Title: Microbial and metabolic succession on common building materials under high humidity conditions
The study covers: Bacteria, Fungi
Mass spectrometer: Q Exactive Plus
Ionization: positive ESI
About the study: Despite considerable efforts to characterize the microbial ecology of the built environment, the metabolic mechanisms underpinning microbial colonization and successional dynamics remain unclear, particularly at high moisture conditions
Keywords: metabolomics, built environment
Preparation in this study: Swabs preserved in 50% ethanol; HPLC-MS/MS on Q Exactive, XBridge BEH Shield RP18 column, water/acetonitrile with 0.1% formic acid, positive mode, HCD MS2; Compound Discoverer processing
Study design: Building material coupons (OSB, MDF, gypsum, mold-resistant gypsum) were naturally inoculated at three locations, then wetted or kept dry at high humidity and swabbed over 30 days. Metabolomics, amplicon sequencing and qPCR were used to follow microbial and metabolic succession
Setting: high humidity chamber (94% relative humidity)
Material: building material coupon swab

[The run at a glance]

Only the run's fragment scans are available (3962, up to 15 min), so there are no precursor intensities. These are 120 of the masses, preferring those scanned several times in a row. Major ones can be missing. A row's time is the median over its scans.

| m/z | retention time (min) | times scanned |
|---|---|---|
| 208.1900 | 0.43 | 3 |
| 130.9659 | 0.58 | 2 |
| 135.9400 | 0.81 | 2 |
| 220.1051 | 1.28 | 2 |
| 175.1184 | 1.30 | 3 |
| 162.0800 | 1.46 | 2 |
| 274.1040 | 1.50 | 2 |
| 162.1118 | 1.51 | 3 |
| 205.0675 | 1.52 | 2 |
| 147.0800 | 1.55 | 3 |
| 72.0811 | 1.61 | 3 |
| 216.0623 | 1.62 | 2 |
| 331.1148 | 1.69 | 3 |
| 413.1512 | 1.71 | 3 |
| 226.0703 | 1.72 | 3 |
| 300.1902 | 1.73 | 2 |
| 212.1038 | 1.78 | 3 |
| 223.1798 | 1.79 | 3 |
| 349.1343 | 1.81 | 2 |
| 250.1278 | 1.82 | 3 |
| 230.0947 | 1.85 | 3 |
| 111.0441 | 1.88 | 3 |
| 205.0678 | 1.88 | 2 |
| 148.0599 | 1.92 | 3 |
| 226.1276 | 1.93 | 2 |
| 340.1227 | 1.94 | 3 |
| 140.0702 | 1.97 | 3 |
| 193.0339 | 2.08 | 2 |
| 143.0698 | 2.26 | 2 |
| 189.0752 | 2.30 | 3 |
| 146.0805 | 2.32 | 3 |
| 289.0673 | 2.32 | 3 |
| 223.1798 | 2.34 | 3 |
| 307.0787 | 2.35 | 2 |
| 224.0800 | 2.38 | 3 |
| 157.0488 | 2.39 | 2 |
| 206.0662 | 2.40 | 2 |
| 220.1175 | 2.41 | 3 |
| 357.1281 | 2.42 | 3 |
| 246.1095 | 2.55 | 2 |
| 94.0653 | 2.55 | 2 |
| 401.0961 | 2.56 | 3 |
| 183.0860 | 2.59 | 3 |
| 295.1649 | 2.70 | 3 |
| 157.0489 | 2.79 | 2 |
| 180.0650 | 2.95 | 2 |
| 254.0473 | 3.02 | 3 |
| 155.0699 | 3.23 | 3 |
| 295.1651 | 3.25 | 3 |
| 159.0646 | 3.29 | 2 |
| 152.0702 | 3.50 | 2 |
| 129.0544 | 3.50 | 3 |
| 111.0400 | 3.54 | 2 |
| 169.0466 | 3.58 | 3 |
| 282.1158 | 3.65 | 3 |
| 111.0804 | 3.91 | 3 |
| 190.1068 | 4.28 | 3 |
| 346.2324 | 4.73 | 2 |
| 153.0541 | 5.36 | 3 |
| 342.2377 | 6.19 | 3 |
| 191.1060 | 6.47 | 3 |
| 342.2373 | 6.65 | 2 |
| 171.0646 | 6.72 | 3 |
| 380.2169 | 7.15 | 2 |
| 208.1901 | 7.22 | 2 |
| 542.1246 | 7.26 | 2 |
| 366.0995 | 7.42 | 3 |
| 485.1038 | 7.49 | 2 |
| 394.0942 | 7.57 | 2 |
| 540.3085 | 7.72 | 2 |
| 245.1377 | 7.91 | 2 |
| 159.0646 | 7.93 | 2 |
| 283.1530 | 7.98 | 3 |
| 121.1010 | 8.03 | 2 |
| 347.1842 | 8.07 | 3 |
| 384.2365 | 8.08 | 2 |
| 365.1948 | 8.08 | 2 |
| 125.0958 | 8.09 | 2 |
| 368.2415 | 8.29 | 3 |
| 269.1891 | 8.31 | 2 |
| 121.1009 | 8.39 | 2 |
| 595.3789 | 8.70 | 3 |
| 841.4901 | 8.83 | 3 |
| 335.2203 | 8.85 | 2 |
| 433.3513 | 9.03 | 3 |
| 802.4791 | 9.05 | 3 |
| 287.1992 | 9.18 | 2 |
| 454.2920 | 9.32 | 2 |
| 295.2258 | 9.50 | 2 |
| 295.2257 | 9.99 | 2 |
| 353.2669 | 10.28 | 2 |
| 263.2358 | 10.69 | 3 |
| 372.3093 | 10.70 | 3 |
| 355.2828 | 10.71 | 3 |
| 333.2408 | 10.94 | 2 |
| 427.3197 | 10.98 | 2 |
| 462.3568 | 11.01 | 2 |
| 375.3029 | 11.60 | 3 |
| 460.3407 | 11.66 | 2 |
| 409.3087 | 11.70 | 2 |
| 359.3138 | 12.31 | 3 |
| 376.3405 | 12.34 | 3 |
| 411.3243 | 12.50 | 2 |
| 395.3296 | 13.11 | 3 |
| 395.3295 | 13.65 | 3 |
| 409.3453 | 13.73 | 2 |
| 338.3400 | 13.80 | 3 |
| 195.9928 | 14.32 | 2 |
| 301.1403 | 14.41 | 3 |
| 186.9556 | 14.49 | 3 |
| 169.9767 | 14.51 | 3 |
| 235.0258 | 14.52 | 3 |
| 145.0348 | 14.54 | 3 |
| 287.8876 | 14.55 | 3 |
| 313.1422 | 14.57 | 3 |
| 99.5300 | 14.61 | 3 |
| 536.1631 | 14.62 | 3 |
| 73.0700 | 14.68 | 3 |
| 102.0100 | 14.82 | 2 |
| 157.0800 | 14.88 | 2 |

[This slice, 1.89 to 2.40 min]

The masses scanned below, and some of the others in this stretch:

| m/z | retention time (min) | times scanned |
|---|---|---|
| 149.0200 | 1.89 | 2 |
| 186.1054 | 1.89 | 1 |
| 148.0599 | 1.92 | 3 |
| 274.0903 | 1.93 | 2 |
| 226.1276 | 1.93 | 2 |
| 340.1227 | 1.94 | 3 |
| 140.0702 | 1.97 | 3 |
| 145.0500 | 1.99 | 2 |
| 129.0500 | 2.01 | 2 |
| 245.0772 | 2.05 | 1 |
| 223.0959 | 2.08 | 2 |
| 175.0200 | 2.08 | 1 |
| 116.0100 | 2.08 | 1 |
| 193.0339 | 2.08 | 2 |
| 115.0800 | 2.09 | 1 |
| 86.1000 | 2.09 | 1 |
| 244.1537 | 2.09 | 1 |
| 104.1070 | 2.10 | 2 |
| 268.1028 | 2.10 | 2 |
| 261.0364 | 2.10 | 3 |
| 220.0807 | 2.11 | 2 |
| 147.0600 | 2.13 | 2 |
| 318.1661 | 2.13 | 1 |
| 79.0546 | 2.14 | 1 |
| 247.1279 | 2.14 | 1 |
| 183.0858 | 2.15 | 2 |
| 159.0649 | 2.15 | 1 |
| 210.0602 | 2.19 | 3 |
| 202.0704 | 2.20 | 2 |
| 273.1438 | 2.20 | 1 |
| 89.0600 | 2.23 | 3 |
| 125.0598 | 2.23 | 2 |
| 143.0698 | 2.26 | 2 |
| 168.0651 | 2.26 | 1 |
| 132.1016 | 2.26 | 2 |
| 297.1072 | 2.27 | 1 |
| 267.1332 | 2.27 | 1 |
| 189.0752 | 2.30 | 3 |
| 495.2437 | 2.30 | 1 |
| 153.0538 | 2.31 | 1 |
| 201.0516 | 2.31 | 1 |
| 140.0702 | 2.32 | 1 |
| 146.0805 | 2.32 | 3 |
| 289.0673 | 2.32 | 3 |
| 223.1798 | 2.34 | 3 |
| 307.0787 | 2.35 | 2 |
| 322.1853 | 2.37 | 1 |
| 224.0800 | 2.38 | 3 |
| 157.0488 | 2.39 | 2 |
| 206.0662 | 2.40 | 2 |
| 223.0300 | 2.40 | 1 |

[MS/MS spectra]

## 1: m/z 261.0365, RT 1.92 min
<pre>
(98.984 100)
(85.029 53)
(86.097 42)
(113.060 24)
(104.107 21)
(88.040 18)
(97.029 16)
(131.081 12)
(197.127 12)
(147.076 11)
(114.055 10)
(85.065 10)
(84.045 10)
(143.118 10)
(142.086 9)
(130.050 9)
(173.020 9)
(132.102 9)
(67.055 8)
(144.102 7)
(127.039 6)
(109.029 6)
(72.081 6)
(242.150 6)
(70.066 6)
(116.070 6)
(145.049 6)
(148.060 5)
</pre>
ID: Neutral losses: C6H10O5 to 98.984. Small ions: 130.050 C5H8NO3+, 114.055 C5H8NO2+, 97.029 C5H5O2+, 88.040 C3H6NO2+, 85.029 C4H5O2+. Formula: undetermined. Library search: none.

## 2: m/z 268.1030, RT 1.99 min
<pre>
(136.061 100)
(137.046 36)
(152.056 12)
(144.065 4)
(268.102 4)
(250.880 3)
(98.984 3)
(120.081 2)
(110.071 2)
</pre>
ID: Adenosine, Nc1ncnc2c1ncn2C1OC(CO)C(O)C1O; C10H13N5O4, [M+H]+. No standard was run. Likely class: Purine nucleosides.
Possible structures for C10H13N5O4 [M+H]+ (probability): Adenosine, Nc1ncnc2c1ncn2C1OC(CO)C(O)C1O: 0.91; other: 0.09

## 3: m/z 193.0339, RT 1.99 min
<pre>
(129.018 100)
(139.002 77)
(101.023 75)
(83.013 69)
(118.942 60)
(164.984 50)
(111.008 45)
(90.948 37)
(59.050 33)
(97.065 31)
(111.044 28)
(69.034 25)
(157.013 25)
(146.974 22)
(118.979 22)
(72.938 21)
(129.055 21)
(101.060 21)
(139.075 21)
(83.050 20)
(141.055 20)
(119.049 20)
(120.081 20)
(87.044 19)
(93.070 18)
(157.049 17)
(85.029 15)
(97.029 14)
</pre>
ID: Neutral losses: 2 H2O to 157.013, 3 H2O to 139.002, CH2O2 + H2O to 129.018. Small ions: 101.023 C4H5O3+, 87.044 C4H7O2+, 83.013 C4H3O2+, 69.034 C4H5O+, 59.050 C3H7O+. Candidate ion formulas, none certain: C6H9O7+, score 0.63. If right, neutral C6H8O7, [M+H]+. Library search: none.

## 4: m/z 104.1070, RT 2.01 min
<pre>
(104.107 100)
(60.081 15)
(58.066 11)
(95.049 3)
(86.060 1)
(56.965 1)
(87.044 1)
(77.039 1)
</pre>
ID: Neutral losses: C2H6O to 58.066. Tentatively Choline, C[N+](C)(C)CCO or a related isomer (C5H14NO, [M]+). Likely class: Organonitrogen compounds.
Possible structures for C5H14NO [M]+ (probability): Choline, C[N+](C)(C)CCO: 0.45; other: 0.55

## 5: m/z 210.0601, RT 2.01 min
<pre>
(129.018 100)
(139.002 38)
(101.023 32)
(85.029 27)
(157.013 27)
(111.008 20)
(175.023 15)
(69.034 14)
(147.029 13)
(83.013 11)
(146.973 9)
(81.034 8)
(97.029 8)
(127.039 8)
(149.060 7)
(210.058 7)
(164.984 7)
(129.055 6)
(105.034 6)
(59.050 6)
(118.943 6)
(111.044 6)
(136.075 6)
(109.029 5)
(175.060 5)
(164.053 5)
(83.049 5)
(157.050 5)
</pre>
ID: Neutral losses: H2O + NH3 to 175.023. Likely formula C6H8O7 ([M+NH4]+, ion C6H12NO7+). This scan alone may not settle the call.
Possible structures for C6H8O7 [M+NH4]+ (probability): Citric acid, O=C(O)CC(O)(CC(=O)O)C(=O)O: 0.44; 2-(dioxiran-3-ylmethyl)-2-hydroxybutanedioic acid, O=C(O)CC(O)(CC1OO1)C(=O)O: 0.05; 4,5-dehydro-glucuronic acid, O=C(O)C1=C(O)C(O)C(O)C(O)O1: 0.03; Glucaro-1,4-lactone, O=C1OC(C(O)C(=O)O)C(O)C1O: 0.03; other: 0.45

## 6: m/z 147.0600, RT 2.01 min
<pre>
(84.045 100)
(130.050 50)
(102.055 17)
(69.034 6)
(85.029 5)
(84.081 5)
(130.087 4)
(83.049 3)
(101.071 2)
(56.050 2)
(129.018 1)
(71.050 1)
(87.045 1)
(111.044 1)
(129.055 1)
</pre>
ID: Small ions: 84.045 C4H6NO+, 69.034 C4H5O+. Formula: undetermined. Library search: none.

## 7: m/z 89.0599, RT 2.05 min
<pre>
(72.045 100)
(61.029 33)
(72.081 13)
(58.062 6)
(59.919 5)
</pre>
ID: Neutral losses: C2H4 to 61.029. Small ions: 61.029 C2H5O2+. Formula: undetermined. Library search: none.

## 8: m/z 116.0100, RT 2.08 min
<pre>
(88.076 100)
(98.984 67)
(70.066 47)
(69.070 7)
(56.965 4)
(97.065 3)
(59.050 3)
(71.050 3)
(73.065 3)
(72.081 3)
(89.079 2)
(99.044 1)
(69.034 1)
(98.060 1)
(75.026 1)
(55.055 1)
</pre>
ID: Neutral losses: NH3 to 98.984. Formula: undetermined. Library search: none.

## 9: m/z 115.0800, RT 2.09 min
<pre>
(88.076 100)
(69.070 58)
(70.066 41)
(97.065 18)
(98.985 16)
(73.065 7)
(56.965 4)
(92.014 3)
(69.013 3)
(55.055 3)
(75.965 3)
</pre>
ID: Formula: undetermined. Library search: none.

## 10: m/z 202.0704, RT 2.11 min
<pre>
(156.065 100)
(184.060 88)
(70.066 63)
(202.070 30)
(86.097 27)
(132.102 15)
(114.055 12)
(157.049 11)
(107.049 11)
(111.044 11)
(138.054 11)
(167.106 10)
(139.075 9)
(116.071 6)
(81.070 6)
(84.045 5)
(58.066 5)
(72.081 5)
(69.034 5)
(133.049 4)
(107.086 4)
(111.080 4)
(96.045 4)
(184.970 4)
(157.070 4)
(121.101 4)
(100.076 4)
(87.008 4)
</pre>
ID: Likely formula C8H11NO5 ([M+H]+, ion C8H12NO5+). Likely class: Carboxylic acids and derivatives.
Possible structures for C8H11NO5 [M+H]+ (probability): 1-(2-carboxyacetyl)pyrrolidine-2-carboxylic acid, O=C(O)CC(=O)N1CCCC1C(=O)O: 0.26; other: 0.74

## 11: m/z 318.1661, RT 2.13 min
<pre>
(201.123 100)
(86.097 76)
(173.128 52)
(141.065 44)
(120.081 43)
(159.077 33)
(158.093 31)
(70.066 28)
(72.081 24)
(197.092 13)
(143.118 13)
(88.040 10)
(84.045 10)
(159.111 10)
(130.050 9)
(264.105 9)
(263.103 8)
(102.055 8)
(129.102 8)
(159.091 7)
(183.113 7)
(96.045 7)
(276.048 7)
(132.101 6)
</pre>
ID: Likely formula C13H23N3O6 ([M+H]+, ion C13H24N3O6+).

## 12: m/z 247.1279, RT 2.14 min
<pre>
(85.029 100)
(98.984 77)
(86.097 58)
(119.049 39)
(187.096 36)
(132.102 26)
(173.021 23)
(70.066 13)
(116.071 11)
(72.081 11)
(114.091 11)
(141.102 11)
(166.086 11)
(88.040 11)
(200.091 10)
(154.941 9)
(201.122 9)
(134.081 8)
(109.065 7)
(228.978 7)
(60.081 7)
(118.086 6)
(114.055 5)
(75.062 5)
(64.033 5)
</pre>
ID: Likely formula C10H18N2O5 ([M+H]+, ion C10H19N2O5+). Likely class: Carboxylic acids and derivatives.

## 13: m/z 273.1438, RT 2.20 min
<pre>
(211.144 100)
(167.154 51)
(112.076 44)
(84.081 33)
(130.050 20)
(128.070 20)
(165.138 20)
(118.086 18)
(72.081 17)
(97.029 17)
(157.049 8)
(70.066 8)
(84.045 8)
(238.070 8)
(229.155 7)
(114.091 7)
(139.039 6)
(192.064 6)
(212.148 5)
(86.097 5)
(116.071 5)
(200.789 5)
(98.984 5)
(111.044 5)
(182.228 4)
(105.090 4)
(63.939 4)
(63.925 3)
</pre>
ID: Likely formula C12H20N2O5 ([M+H]+, ion C12H21N2O5+).

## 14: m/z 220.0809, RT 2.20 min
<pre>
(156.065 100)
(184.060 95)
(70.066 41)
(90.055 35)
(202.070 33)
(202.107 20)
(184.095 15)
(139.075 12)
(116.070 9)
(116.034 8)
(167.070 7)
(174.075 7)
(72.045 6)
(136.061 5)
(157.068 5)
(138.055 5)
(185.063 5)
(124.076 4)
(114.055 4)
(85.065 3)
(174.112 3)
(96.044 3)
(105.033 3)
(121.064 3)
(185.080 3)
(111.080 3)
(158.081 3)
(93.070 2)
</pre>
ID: Likely formula C8H13NO6 ([M+H]+, ion C8H14NO6+). Likely class: Carboxylic acids and derivatives.

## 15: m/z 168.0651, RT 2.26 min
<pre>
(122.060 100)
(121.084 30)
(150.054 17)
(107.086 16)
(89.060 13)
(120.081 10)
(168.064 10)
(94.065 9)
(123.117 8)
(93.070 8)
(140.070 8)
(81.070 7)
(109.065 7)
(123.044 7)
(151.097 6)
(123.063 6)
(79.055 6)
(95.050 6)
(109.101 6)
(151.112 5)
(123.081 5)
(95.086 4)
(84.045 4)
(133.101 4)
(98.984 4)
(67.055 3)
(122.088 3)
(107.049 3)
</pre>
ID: The ion is C8H10NO3+.
Possible structures for C8H9NO3 [M+H]+ (probability): Pyridoxal, Cc1ncc(CO)c(C=O)c1O: 0.08; 3-hydroxy-2-(1,3-oxazol-4-ylmethylidene)butanal, CC(O)C(C=O)=Cc1cocn1: 0.04; other: 0.88

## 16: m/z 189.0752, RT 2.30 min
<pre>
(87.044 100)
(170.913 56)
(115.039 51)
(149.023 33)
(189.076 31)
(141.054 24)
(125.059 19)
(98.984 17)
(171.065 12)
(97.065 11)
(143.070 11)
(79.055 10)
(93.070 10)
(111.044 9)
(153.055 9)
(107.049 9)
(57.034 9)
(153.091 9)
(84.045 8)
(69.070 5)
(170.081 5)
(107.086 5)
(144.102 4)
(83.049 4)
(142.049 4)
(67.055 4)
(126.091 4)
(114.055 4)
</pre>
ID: The ion is C8H13O5+.

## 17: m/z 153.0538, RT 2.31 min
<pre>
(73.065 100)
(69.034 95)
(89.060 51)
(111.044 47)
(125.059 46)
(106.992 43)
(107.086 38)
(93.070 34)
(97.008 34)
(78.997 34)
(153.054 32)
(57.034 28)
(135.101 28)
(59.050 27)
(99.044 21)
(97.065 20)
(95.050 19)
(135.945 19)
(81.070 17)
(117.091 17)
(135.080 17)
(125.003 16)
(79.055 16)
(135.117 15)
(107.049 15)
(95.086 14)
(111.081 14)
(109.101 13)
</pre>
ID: Neutral losses: CO to 125.059, C2H2O to 111.044, CH2O2 to 107.049, C2H2O3 to 79.055. Likely formula C8H8O3 ([M+H]+, ion C8H9O3+).

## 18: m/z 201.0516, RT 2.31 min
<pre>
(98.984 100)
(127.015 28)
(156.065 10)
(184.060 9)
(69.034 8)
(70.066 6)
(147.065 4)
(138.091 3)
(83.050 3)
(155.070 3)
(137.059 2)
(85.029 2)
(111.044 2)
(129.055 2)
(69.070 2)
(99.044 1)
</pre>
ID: Likely formula C5H13O6P ([M+H]+, ion C5H14O6P+).
Possible structures for C5H13O6P [M+H]+ (probability): 1,3-dihydroxypropan-2-yl ethyl hydrogen phosphate, CCOP(=O)(O)OC(CO)CO: 0.28; 2,3-dihydroxypropyl ethyl hydrogen phosphate, CCOP(=O)(O)OCC(O)CO: 0.21; other: 0.51

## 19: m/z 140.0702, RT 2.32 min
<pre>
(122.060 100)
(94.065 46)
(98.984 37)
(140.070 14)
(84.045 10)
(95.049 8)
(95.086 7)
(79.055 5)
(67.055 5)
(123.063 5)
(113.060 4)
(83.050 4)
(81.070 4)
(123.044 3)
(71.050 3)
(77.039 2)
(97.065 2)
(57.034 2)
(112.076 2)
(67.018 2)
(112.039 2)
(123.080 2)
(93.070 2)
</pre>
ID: Neutral losses: H2O to 122.060, CH2O2 to 94.065. Likely formula C7H9NO2 ([M+H]+, ion C7H10NO2+).

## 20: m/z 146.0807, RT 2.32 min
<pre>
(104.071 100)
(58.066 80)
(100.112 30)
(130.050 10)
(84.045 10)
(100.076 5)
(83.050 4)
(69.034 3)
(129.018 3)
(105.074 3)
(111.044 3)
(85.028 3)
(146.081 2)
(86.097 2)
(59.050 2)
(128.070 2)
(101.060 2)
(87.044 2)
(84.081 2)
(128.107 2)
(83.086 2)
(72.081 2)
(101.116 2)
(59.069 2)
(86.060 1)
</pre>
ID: Likely formula C6H11NO3 ([M+H]+, ion C6H12NO3+). Likely class: Carboxylic acids and derivatives.
Possible structures for C6H11NO3 [M+H]+ (probability): 2-acetamidobutanoic acid, CCC(NC(C)=O)C(=O)O: 0.40; other: 0.60

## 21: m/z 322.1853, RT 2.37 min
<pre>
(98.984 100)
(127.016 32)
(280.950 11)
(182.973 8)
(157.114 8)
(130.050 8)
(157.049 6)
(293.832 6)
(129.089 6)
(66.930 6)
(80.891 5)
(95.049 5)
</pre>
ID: Small ions: 130.050 C5H8NO3+, 95.049 C6H7O+. Formula: undetermined. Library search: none.

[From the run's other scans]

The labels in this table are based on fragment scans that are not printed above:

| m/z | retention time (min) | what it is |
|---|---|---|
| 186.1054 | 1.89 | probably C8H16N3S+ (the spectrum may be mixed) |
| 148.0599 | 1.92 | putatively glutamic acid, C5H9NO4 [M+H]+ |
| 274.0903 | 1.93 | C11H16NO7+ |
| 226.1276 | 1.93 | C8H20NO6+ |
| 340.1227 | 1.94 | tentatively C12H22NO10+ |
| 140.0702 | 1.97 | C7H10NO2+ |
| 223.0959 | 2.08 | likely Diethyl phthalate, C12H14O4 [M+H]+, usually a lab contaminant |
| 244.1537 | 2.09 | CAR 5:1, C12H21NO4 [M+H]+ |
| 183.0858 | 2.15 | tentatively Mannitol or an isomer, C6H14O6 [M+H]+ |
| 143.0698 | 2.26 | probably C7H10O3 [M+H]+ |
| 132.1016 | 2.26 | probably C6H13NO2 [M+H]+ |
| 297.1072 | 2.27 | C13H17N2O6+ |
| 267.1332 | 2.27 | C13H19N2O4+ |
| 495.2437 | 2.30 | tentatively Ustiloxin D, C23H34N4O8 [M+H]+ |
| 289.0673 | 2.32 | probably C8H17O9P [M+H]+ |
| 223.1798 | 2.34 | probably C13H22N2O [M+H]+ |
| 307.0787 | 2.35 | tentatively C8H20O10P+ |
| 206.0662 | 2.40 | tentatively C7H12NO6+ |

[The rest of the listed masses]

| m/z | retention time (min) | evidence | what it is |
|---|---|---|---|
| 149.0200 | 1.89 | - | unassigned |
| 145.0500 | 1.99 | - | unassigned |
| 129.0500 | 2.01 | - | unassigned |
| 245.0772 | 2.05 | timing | probably [M+Na]+ of the molecule that gives 223.0959 (likely Diethyl phthalate), usually a lab contaminant |
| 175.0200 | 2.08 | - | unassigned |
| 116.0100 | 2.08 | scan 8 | unassigned |
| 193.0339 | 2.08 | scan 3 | unassigned |
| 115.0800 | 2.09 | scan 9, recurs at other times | unassigned (perhaps background, or a peak's tail) |
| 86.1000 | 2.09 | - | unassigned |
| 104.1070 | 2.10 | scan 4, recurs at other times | tentatively Choline or an isomer, C5H14NO [M]+ (perhaps background, or a peak's tail) |
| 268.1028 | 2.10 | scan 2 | Adenosine, C10H13N5O4 [M+H]+ |
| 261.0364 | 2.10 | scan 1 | unassigned |
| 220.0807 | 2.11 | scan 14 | probably C8H13NO6 [M+H]+ |
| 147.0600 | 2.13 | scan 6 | unassigned |
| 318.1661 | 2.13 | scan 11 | probably C13H23N3O6 [M+H]+ |
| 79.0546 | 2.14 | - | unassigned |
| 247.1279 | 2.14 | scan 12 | probably C10H18N2O5 [M+H]+ |
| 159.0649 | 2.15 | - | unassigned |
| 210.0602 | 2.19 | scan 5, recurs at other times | probably C6H8O7 [M+NH4]+ (perhaps background, or a peak's tail) |
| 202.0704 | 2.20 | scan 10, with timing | probably [M+H-H2O]+ of the molecule that gives 220.0807 (C8H13NO6) |
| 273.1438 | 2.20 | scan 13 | probably C12H20N2O5 [M+H]+ |
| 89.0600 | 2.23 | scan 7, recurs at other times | unassigned (perhaps background, or a peak's tail) |
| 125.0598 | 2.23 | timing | probably [M+H-H2O]+ of the molecule that gives 143.0698 (C7H10O3) |
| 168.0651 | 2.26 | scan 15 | C8H10NO3+ |
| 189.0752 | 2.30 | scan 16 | C8H13O5+ |
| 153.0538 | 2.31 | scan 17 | probably C8H8O3 [M+H]+ |
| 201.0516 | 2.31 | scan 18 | probably C5H13O6P [M+H]+ |
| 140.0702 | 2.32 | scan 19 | probably C7H9NO2 [M+H]+ |
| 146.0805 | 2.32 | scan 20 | probably C6H11NO3 [M+H]+ |
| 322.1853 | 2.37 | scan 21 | unassigned |
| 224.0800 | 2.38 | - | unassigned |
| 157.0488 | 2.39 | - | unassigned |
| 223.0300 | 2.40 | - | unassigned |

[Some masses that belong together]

- At 2.08 min, 2 masses probably come from one molecule, likely Diethyl phthalate (C12H14O4), usually a lab contaminant: 223.0959 [M+H]+ and 245.0772 [M+Na]+.
- At 2.11 min, 2 masses probably come from one molecule, C8H13NO6: 220.0807 [M+H]+ and 202.0704 [M+H-H2O]+.
- At 2.26 min, 2 masses probably come from one molecule, C7H10O3: 143.0698 [M+H]+ and 125.0598 [M+H-H2O]+.